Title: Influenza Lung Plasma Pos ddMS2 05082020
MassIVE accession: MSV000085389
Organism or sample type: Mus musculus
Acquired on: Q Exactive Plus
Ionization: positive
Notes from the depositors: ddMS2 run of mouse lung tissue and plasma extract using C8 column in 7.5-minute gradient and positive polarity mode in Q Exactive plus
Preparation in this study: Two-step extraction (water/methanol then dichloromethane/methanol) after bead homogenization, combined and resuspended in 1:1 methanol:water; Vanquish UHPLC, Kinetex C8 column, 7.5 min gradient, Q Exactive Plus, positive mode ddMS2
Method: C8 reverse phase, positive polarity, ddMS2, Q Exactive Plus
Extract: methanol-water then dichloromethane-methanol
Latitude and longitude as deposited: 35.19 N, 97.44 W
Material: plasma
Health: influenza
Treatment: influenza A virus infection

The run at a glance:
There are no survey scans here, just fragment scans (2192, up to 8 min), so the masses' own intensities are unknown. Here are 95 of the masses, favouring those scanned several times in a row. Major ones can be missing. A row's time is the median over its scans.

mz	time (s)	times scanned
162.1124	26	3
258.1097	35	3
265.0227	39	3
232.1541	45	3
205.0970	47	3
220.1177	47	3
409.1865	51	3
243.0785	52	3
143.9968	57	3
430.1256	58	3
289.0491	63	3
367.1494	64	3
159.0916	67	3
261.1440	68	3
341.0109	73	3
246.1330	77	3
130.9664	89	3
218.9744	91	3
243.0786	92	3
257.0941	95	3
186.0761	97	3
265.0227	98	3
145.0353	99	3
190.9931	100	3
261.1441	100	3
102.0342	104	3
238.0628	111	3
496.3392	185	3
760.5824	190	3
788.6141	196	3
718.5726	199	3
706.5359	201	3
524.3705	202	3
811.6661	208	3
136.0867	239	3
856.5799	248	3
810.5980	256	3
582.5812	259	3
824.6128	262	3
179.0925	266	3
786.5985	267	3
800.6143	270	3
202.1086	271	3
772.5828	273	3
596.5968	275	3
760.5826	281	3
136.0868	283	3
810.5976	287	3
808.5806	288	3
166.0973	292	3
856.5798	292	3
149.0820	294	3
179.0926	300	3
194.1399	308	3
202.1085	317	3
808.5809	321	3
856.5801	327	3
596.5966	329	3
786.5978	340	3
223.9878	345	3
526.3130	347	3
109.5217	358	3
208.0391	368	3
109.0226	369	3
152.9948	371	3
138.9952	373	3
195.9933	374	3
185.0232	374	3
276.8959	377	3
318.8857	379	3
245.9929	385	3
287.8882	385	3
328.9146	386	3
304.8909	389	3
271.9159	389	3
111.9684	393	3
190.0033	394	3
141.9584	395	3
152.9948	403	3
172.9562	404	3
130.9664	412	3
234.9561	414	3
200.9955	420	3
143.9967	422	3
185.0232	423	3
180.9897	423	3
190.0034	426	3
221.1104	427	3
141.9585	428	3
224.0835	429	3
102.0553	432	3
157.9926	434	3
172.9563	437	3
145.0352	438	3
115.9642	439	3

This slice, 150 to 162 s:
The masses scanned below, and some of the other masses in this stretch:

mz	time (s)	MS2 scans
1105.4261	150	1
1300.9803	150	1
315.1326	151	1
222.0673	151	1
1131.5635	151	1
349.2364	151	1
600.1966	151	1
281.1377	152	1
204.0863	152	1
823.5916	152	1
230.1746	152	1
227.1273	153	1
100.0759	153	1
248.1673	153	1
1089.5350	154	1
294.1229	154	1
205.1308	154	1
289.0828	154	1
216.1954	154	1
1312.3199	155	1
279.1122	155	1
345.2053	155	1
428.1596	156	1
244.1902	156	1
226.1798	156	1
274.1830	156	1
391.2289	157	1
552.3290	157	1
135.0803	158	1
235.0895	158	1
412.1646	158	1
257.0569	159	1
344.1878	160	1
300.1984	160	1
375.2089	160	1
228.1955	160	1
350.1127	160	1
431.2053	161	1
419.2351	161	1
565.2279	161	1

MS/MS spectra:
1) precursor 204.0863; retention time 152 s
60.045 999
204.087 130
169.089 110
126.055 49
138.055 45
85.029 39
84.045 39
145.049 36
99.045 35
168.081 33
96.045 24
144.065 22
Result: Composition C8H14NO5+; not identified further.
Peak formulas, by exact mass:
  m/z 60.045 C2H6NO+
  m/z 126.055 C6H8NO2+ (C2H6O3 lost)
  m/z 138.055 C7H8NO2+
  m/z 204.087 C8H14NO5+ (precursor)

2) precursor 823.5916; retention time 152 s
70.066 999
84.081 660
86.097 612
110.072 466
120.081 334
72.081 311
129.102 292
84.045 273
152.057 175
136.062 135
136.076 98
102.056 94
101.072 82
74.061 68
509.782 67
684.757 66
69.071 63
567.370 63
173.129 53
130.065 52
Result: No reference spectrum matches. Formula: undetermined. By mass alone: 173.129 C8H17N2O2+, 136.076 C8H10NO+, 130.065 C9H8N+, 120.081 C8H10N+, 110.072 C5H8N3+, 102.056 C4H8NO2+, 101.072 C4H9N2O+, 86.097 C5H12N+, 84.081 C5H10N+, 84.045 C4H6NO+, 74.061 C3H8NO+, 72.081 C4H10N+, 70.066 C4H8N+, 69.071 C5H9+. Possible markers: 120.081 (phenylalanine immonium), 110.072 (histidine immonium), 86.097 (leucine or isoleucine immonium).

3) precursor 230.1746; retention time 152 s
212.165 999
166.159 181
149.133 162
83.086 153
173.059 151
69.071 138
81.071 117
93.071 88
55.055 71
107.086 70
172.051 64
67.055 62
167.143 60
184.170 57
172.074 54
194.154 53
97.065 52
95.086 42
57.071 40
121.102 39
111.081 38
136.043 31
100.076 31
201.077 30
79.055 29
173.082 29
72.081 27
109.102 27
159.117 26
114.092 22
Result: Likely formula C12H23NO3 ([M+H]+, ion C12H24NO3+). Class: Fatty Acyls.
Ranked candidates for C12H23NO3 [M+H]+:
  12-amino-12-oxododecanoic acid, NC(=O)CCCCCCCCCCC(=O)O (in silico) 21%
  something else 79%
Peak formulas, by exact mass:
  m/z 55.055 C4H7+
  m/z 67.055 C5H7+
  m/z 69.071 C5H9+
  m/z 81.071 C6H9+
  m/z 83.086 C6H11+
  m/z 93.071 C7H9+
  m/z 95.086 C7H11+
  m/z 97.065 C6H9O+
  m/z 107.086 C8H11+
  m/z 149.133 C11H17+
  m/z 166.159 C11H20N+ (CH2O2 + H2O lost)
  m/z 167.143 C11H19O+ (CH5NO2 lost)
  m/z 184.170 C11H22NO+ (CH2O2 lost)
  m/z 194.154 C12H20NO+ (2 H2O lost)
  m/z 212.165 C12H22NO2+ (H2O lost)

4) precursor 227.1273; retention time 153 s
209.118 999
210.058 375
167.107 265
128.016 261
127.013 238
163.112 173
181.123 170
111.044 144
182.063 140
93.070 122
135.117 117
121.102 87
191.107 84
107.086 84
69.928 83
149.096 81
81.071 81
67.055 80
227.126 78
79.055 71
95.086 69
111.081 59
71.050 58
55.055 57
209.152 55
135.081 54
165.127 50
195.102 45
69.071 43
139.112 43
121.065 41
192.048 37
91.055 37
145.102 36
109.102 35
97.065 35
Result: Composition C12H19O4+; not identified further.
Peak formulas, by exact mass:
  m/z 55.055 C4H7+
  m/z 67.055 C5H7+
  m/z 69.071 C5H9+
  m/z 71.050 C4H7O+
  m/z 79.055 C6H7+
  m/z 81.071 C6H9+
  m/z 93.070 C7H9+
  m/z 95.086 C7H11+
  m/z 107.086 C8H11+
  m/z 111.044 C6H7O2+
  m/z 111.081 C7H11O+
  m/z 121.065 C8H9O+
  m/z 121.102 C9H13+
  m/z 135.081 C9H11O+ (C3H8O3 lost)
  m/z 135.117 C10H15+ (C2H4O4 lost)
  m/z 139.112 C9H15O+ (C3H4O3 lost)
  m/z 149.096 C10H13O+ (C2H6O3 lost)
  m/z 163.112 C11H15O+ (CH2O2 + H2O lost)
  m/z 165.127 C11H17O+ (CH2O3 lost)
  m/z 167.107 C10H15O2+ (C2H4O2 lost)
  m/z 181.123 C11H17O2+ (CH2O2 lost)
  m/z 191.107 C12H15O2+ (2 H2O lost)
  m/z 195.102 C11H15O3+ (CH4O lost)
  m/z 209.118 C12H17O3+ (H2O lost)

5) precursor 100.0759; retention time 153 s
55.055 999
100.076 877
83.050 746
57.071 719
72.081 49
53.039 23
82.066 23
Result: Composition C5H10NO+; not identified further.
Peak formulas, by exact mass:
  m/z 55.055 C4H7+ (CH3NO lost)
  m/z 57.071 C4H9+ (HNCO lost)
  m/z 72.081 C4H10N+ (CO lost)
  m/z 83.050 C5H7O+ (NH3 lost)
  m/z 100.076 C5H10NO+ (precursor)

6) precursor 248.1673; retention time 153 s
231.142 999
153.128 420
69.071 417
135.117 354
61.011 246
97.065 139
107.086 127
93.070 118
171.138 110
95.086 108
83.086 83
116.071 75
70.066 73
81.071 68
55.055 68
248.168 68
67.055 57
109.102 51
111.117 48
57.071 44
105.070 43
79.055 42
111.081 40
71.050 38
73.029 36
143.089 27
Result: Composition C12H26NO2S+; not identified further.
Peak formulas, by exact mass:
  m/z 55.055 C4H7+
  m/z 57.071 C4H9+
  m/z 61.011 C2H5S+
  m/z 67.055 C5H7+
  m/z 69.071 C5H9+
  m/z 70.066 C4H8N+
  m/z 79.055 C6H7+
  m/z 81.071 C6H9+
  m/z 83.086 C6H11+
  m/z 93.070 C7H9+
  m/z 95.086 C7H11+
  m/z 97.065 C6H9O+
  m/z 105.070 C8H9+
  m/z 107.086 C8H11+
  m/z 109.102 C8H13+
  m/z 111.117 C8H15+
  m/z 116.071 C5H10NO2+
  m/z 135.117 C10H15+
  m/z 153.128 C10H17O+
  m/z 171.138 C10H19O2+ (C2H7NS lost)
  m/z 231.142 C12H23O2S+ (NH3 lost)
  m/z 248.168 C12H26NO2S+ (precursor)

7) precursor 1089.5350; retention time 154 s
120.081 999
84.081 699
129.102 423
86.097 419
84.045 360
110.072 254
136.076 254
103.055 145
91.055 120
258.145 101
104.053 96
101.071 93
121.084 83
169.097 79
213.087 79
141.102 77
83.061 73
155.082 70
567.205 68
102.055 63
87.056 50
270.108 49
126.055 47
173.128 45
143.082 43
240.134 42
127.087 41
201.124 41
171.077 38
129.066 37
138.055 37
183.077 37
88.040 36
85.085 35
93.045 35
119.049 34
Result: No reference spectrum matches. Formula: undetermined. By mass alone: 120.081 C8H10N+, 110.072 C5H8N3+, 103.055 C8H7+, 102.055 C4H8NO2+, 101.071 C4H9N2O+, 91.055 C7H7+, 87.056 C3H7N2O+, 86.097 C5H12N+, 84.081 C5H10N+, 84.045 C4H6NO+, 83.061 C4H7N2+. Possible markers: 120.081 (phenylalanine immonium), 110.072 (histidine immonium), 86.097 (leucine or isoleucine immonium).

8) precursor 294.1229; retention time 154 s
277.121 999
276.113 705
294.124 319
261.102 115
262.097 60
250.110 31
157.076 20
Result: Likely formula C17H15N3O2 ([M+H]+, ion C17H16N3O2+).
Ranked candidates for C17H15N3O2 [M+H]+:
  4-(6-benzyl-4-hydroxy-5-iminopyrazin-2-yl)phenol, N=c1c(Cc2ccccc2)nc(-c2ccc(O)cc2)cn1O 27%
  something else 73%
Peak formulas, by exact mass:
  m/z 262.097 C16H12N3O+ (CH4O lost)
  m/z 276.113 C17H14N3O+ (H2O lost)
  m/z 277.121 C17H15N3O+•
  m/z 294.124 C17H16N3O2+ (precursor)

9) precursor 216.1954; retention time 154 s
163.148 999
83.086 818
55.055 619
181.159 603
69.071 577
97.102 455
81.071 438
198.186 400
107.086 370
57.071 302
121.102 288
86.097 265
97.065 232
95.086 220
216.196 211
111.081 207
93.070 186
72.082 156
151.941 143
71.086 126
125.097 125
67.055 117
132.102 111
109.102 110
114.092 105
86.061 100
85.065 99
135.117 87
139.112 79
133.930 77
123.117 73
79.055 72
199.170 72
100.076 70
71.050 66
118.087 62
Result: Composition C12H26NO2+; not identified further. Class: Fatty Acyls.
Peak formulas, by exact mass:
  m/z 55.055 C4H7+
  m/z 57.071 C4H9+
  m/z 67.055 C5H7+
  m/z 69.071 C5H9+
  m/z 71.050 C4H7O+
  m/z 71.086 C5H11+
  m/z 72.082 C4H10N+
  m/z 79.055 C6H7+
  m/z 81.071 C6H9+
  m/z 83.086 C6H11+
  m/z 85.065 C5H9O+
  m/z 86.061 C4H8NO+
  m/z 86.097 C5H12N+
  m/z 93.070 C7H9+
  m/z 95.086 C7H11+
  m/z 97.065 C6H9O+
  m/z 97.102 C7H13+
  m/z 100.076 C5H10NO+
  m/z 107.086 C8H11+
  m/z 109.102 C8H13+
  m/z 111.081 C7H11O+
  m/z 114.092 C6H12NO+
  m/z 118.087 C5H12NO2+ (C7H14 lost)
  m/z 121.102 C9H13+
  m/z 123.117 C9H15+
  m/z 132.102 C6H14NO2+ (C6H12 lost)
  m/z 135.117 C10H15+
  m/z 139.112 C9H15O+
  m/z 163.148 C12H19+ (2 H2O + NH3 lost)
  m/z 181.159 C12H21O+ (H2O + NH3 lost)
  m/z 198.186 C12H24NO+ (H2O lost)
  m/z 199.170 C12H23O2+ (NH3 lost)
  m/z 216.196 C12H26NO2+ (precursor)

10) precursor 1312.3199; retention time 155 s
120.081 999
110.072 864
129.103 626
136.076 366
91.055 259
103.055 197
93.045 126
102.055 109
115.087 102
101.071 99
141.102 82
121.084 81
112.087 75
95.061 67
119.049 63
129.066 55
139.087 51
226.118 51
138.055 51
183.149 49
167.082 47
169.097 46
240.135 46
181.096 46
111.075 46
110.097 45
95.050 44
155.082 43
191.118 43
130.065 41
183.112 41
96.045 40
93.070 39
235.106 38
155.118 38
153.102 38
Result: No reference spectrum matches. Formula: undetermined. By mass alone: 129.066 C5H9N2O2+, 120.081 C8H10N+, 115.087 C5H11N2O+, 112.087 C5H10N3+, 110.072 C5H8N3+, 103.055 C8H7+, 102.055 C4H8NO2+, 101.071 C4H9N2O+, 95.061 C5H7N2+, 93.045 C5H5N2+, 91.055 C7H7+. Possible markers: 120.081 (phenylalanine immonium), 110.072 (histidine immonium), 91.055 (benzyl or tropylium).

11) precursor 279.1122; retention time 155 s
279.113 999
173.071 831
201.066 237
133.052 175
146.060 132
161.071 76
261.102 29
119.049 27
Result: Likely formula C17H14N2O2 ([M+H]+, ion C17H15N2O2+).
Ranked candidates for C17H14N2O2 [M+H]+:
  3-benzyl-5-(4-hydroxyphenyl)-1H-pyrazin-2-one, O=c1[nH]cc(-c2ccc(O)cc2)nc1Cc1ccccc1 15%
  something else 85%
Peak formulas, by exact mass:
  m/z 133.052 C8H7NO+•
  m/z 146.060 C9H8NO+
  m/z 161.071 C9H9N2O+
  m/z 173.071 C10H9N2O+
  m/z 201.066 C11H9N2O2+ (C6H6 lost)
  m/z 279.113 C17H15N2O2+ (precursor)

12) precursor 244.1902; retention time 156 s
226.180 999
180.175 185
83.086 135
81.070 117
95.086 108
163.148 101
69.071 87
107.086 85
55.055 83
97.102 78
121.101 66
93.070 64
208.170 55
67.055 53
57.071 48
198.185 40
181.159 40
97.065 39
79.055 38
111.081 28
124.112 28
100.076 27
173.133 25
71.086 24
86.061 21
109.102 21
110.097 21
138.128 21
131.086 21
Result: Likely formula C13H25NO3 ([M+H]+, ion C13H26NO3+). Class: Fatty Acyls.
Ranked candidates for C13H25NO3 [M+H]+:
  13-amino-13-oxotridecanoic acid, NC(=O)CCCCCCCCCCCC(=O)O (in silico) 21%
  something else 79%
Peak formulas, by exact mass:
  m/z 55.055 C4H7+
  m/z 57.071 C4H9+
  m/z 67.055 C5H7+
  m/z 69.071 C5H9+
  m/z 81.070 C6H9+
  m/z 83.086 C6H11+
  m/z 93.070 C7H9+
  m/z 95.086 C7H11+
  m/z 97.102 C7H13+
  m/z 107.086 C8H11+
  m/z 121.101 C9H13+
  m/z 163.148 C12H19+
  m/z 180.175 C12H22N+ (CH2O2 + H2O lost)
  m/z 181.159 C12H21O+ (CH5NO2 lost)
  m/z 198.185 C12H24NO+ (CH2O2 lost)
  m/z 208.170 C13H22NO+ (2 H2O lost)
  m/z 226.180 C13H24NO2+ (H2O lost)

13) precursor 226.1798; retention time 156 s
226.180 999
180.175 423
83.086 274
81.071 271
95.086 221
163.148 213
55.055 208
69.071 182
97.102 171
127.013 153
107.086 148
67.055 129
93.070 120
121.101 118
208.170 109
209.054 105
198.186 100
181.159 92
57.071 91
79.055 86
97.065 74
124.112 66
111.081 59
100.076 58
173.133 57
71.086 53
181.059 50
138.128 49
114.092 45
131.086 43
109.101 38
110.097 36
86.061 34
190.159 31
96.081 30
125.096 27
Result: Elutes with scan 12, and the two masses fit one molecule, C13H25NO3, as [M+H]+ there and [M+H-H2O]+ here. So this ion is probably C13H24NO2+.
Peak formulas, by exact mass:
  m/z 55.055 C4H7+
  m/z 57.071 C4H9+
  m/z 67.055 C5H7+
  m/z 69.071 C5H9+
  m/z 71.086 C5H11+
  m/z 79.055 C6H7+
  m/z 81.071 C6H9+
  m/z 83.086 C6H11+
  m/z 93.070 C7H9+
  m/z 95.086 C7H11+
  m/z 96.081 C6H10N+
  m/z 97.065 C6H9O+
  m/z 97.102 C7H13+
  m/z 100.076 C5H10NO+
  m/z 107.086 C8H11+
  m/z 109.101 C8H13+
  m/z 110.097 C7H12N+
  m/z 111.081 C7H11O+
  m/z 114.092 C6H12NO+
  m/z 121.101 C9H13+
  m/z 124.112 C8H14N+
  m/z 125.096 C8H13O+
  m/z 138.128 C9H16N+ (C4H8O2 lost)
  m/z 163.148 C12H19+ (CH5NO2 lost)
  m/z 180.175 C12H22N+ (CH2O2 lost)
  m/z 181.159 C12H21O+ (CH3NO lost)
  m/z 226.180 C13H24NO2+ (precursor)

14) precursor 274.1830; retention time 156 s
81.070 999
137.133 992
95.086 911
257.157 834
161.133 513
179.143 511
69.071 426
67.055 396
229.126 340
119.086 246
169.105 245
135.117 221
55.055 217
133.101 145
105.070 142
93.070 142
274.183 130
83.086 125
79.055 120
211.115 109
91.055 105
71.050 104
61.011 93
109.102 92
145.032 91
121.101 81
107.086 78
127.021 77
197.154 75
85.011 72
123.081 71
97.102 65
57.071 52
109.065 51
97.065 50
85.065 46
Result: Composition C14H28NO2S+; not identified further.
Peak formulas, by exact mass:
  m/z 55.055 C4H7+
  m/z 57.071 C4H9+
  m/z 61.011 C2H5S+
  m/z 67.055 C5H7+
  m/z 69.071 C5H9+
  m/z 71.050 C4H7O+
  m/z 79.055 C6H7+
  m/z 81.070 C6H9+
  m/z 83.086 C6H11+
  m/z 85.011 C4H5S+
  m/z 85.065 C5H9O+
  m/z 91.055 C7H7+
  m/z 93.070 C7H9+
  m/z 95.086 C7H11+
  m/z 97.065 C6H9O+
  m/z 97.102 C7H13+
  m/z 105.070 C8H9+
  m/z 107.086 C8H11+
  m/z 109.065 C7H9O+
  m/z 109.102 C8H13+
  m/z 119.086 C9H11+
  m/z 121.101 C9H13+
  m/z 123.081 C8H11O+
  m/z 127.021 C6H7OS+
  m/z 133.101 C10H13+
  m/z 135.117 C10H15+
  m/z 137.133 C10H17+
  m/z 145.032 C6H9O2S+
  m/z 161.133 C12H17+
  m/z 169.105 C10H17S+
  m/z 179.143 C12H19O+
  m/z 197.154 C12H21O2+ (C2H7NS lost)
  m/z 211.115 C12H19OS+
  m/z 229.126 C12H21O2S+ (C2H7N lost)
  m/z 257.157 C14H25O2S+ (NH3 lost)
  m/z 274.183 C14H28NO2S+ (precursor)

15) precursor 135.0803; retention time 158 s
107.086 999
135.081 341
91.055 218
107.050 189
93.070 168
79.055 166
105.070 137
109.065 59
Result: Composition C9H11O+; not identified further. Class: Benzene and substituted derivatives.
Peak formulas, by exact mass:
  m/z 79.055 C6H7+ (C3H4O lost)
  m/z 91.055 C7H7+ (C2H4O lost)
  m/z 93.070 C7H9+ (C2H2O lost)
  m/z 105.070 C8H9+ (CH2O lost)
  m/z 107.050 C7H7O+ (C2H4 lost)
  m/z 107.086 C8H11+ (CO lost)
  m/z 109.065 C7H9O+ (C2H2 lost)
  m/z 135.081 C9H11O+ (precursor)

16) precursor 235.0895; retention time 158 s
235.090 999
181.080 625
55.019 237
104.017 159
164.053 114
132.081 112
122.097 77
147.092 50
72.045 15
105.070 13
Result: Likely formula C12H14N2OS ([M+H]+, ion C12H15N2OS+). Class: Benzene and substituted derivatives.
Ranked candidates for C12H14N2OS [M+H]+:
  2-(2,6-dimethylphenyl)imino-1,3-thiazinan-4-one, Cc1cccc(C)c1N=C1NC(=O)CCS1 49%
  2-(2,4-dimethylphenyl)imino-1,3-thiazinan-4-one, Cc1ccc(N=C2NC(=O)CCS2)c(C)c1 13%
  something else 38%
Peak formulas, by exact mass:
  m/z 55.019 C3H3O+
  m/z 104.017 C3H6NOS+
  m/z 122.097 C8H12N+
  m/z 132.081 C9H10N+
  m/z 147.092 C9H11N2+ (C3H4OS lost)
  m/z 164.053 C9H10NS+ (C3H5NO lost)
  m/z 181.080 C9H13N2S+ (C3H2O lost)
  m/z 235.090 C12H15N2OS+ (precursor)

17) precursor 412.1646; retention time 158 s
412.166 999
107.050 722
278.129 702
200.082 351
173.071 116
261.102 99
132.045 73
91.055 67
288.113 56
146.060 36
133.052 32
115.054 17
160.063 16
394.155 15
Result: C25H21N3O3, seen as [M+H]+. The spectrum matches Coelenteramide, O=C(Cc1ccc(O)cc1)Nc1ncc(-c2ccc(O)cc2)nc1Cc1ccccc1 (MSI level 2). Compound class: Benzenoids / Benzene and substituted derivatives.
Peak formulas, by exact mass:
  m/z 91.055 C7H7+ benzyl/tropylium
  m/z 107.050 C7H7O+ hydroxybenzyl
  m/z 200.082 C11H10N3O+
  m/z 261.102 C17H13N2O+ (piece *c1ncc(-c2ccc(O)cc2)nc1Cc1ccccc1)
  m/z 278.129 C17H16N3O+ (piece *Nc1ncc(-c2ccc(O)cc2)nc1Cc1ccccc1)
  m/z 288.113 C18H14N3O+
  m/z 412.166 C25H22N3O3+ (precursor)

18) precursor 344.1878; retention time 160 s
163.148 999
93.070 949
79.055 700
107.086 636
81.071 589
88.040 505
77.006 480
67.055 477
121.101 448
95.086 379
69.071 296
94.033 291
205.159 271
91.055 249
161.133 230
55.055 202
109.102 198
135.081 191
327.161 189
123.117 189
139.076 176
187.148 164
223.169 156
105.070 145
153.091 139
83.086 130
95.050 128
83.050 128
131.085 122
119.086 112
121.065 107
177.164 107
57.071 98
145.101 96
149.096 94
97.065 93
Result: Ion formula probably C17H30NO4S+.
Peak formulas, by exact mass:
  m/z 55.055 C4H7+
  m/z 57.071 C4H9+
  m/z 67.055 C5H7+
  m/z 69.071 C5H9+
  m/z 77.006 C2H5OS+
  m/z 79.055 C6H7+
  m/z 81.071 C6H9+
  m/z 83.050 C5H7O+
  m/z 83.086 C6H11+
  m/z 88.040 C3H6NO2+
  m/z 91.055 C7H7+
  m/z 93.070 C7H9+
  m/z 94.033 C2H8NOS+
  m/z 95.050 C6H7O+
  m/z 95.086 C7H11+
  m/z 97.065 C6H9O+
  m/z 105.070 C8H9+
  m/z 107.086 C8H11+
  m/z 109.102 C8H13+
  m/z 119.086 C9H11+
  m/z 121.065 C8H9O+
  m/z 121.101 C9H13+
  m/z 123.117 C9H15+
  m/z 131.085 C10H11+
  m/z 135.081 C9H11O+
  m/z 139.076 C8H11O2+
  m/z 145.101 C11H13+
  m/z 149.096 C10H13O+
  m/z 153.091 C9H13O2+
  m/z 161.133 C12H17+
  m/z 163.148 C12H19+
  m/z 187.148 C14H19+
  m/z 205.159 C14H21O+

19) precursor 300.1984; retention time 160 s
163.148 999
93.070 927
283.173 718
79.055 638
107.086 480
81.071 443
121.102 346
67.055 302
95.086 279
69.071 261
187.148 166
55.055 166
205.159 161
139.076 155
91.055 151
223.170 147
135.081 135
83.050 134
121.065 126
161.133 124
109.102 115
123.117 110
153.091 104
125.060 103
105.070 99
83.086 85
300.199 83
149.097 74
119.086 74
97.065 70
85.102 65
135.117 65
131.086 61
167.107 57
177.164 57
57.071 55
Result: Composition C16H30NO2S+; not identified further.
Peak formulas, by exact mass:
  m/z 55.055 C4H7+
  m/z 57.071 C4H9+
  m/z 67.055 C5H7+
  m/z 69.071 C5H9+
  m/z 79.055 C6H7+
  m/z 81.071 C6H9+
  m/z 83.050 C5H7O+
  m/z 83.086 C6H11+
  m/z 85.102 C6H13+
  m/z 91.055 C7H7+
  m/z 93.070 C7H9+
  m/z 95.086 C7H11+
  m/z 97.065 C6H9O+
  m/z 105.070 C8H9+
  m/z 107.086 C8H11+
  m/z 109.102 C8H13+
  m/z 119.086 C9H11+
  m/z 121.065 C8H9O+
  m/z 121.102 C9H13+
  m/z 123.117 C9H15+
  m/z 125.060 C7H9O2+
  m/z 131.086 C10H11+
  m/z 135.081 C9H11O+
  m/z 135.117 C10H15+
  m/z 139.076 C8H11O2+
  m/z 149.097 C10H13O+
  m/z 153.091 C9H13O2+
  m/z 161.133 C12H17+
  m/z 163.148 C12H19+
  m/z 167.107 C10H15O2+
  m/z 177.164 C13H21+
  m/z 187.148 C14H19+
  m/z 205.159 C14H21O+
  m/z 223.170 C14H23O2+ (C2H7NS lost)
  m/z 283.173 C16H27O2S+ (NH3 lost)
  m/z 300.199 C16H30NO2S+ (precursor)

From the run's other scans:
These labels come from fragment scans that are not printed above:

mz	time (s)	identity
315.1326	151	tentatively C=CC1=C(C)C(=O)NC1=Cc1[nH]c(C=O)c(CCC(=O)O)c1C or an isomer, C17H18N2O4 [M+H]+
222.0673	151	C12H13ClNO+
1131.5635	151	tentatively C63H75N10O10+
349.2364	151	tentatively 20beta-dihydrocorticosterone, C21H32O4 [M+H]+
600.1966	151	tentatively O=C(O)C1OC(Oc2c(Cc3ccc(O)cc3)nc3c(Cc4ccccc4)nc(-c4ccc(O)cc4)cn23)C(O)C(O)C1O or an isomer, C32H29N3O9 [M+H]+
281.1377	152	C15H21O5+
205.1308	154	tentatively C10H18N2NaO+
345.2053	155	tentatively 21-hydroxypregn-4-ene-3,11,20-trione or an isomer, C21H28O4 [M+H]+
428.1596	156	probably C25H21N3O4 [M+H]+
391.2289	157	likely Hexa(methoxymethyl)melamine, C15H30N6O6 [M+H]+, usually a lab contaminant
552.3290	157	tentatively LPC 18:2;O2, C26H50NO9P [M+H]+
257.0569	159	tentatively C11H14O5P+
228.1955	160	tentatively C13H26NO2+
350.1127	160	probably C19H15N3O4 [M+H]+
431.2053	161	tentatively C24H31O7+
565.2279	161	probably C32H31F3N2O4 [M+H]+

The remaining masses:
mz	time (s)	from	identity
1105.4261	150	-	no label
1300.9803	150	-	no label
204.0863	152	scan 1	C8H14NO5+
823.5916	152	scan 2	no label
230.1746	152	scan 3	probably C12H23NO3 [M+H]+
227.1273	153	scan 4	C12H19O4+
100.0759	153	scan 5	C5H10NO+
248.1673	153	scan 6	C12H26NO2S+
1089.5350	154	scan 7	no label
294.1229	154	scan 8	probably C17H15N3O2 [M+H]+
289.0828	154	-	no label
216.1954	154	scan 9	C12H26NO2+
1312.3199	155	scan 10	no label
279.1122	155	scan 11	probably C17H14N2O2 [M+H]+
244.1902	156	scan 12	probably C13H25NO3 [M+H]+
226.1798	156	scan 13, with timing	probably [M+H-H2O]+ of the molecule that gives 244.1902 (C13H25NO3)
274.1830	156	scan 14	C14H28NO2S+
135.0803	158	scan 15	C9H11O+
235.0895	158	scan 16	probably C12H14N2OS [M+H]+
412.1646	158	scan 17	putatively Coelenteramide, C25H21N3O3 [M+H]+
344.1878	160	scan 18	tentatively C17H30NO4S+
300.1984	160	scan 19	C16H30NO2S+
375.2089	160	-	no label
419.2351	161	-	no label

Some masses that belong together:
- At 156 s, 2 masses probably come from one molecule, C13H25NO3: 244.1902 [M+H]+ and 226.1798 [M+H-H2O]+.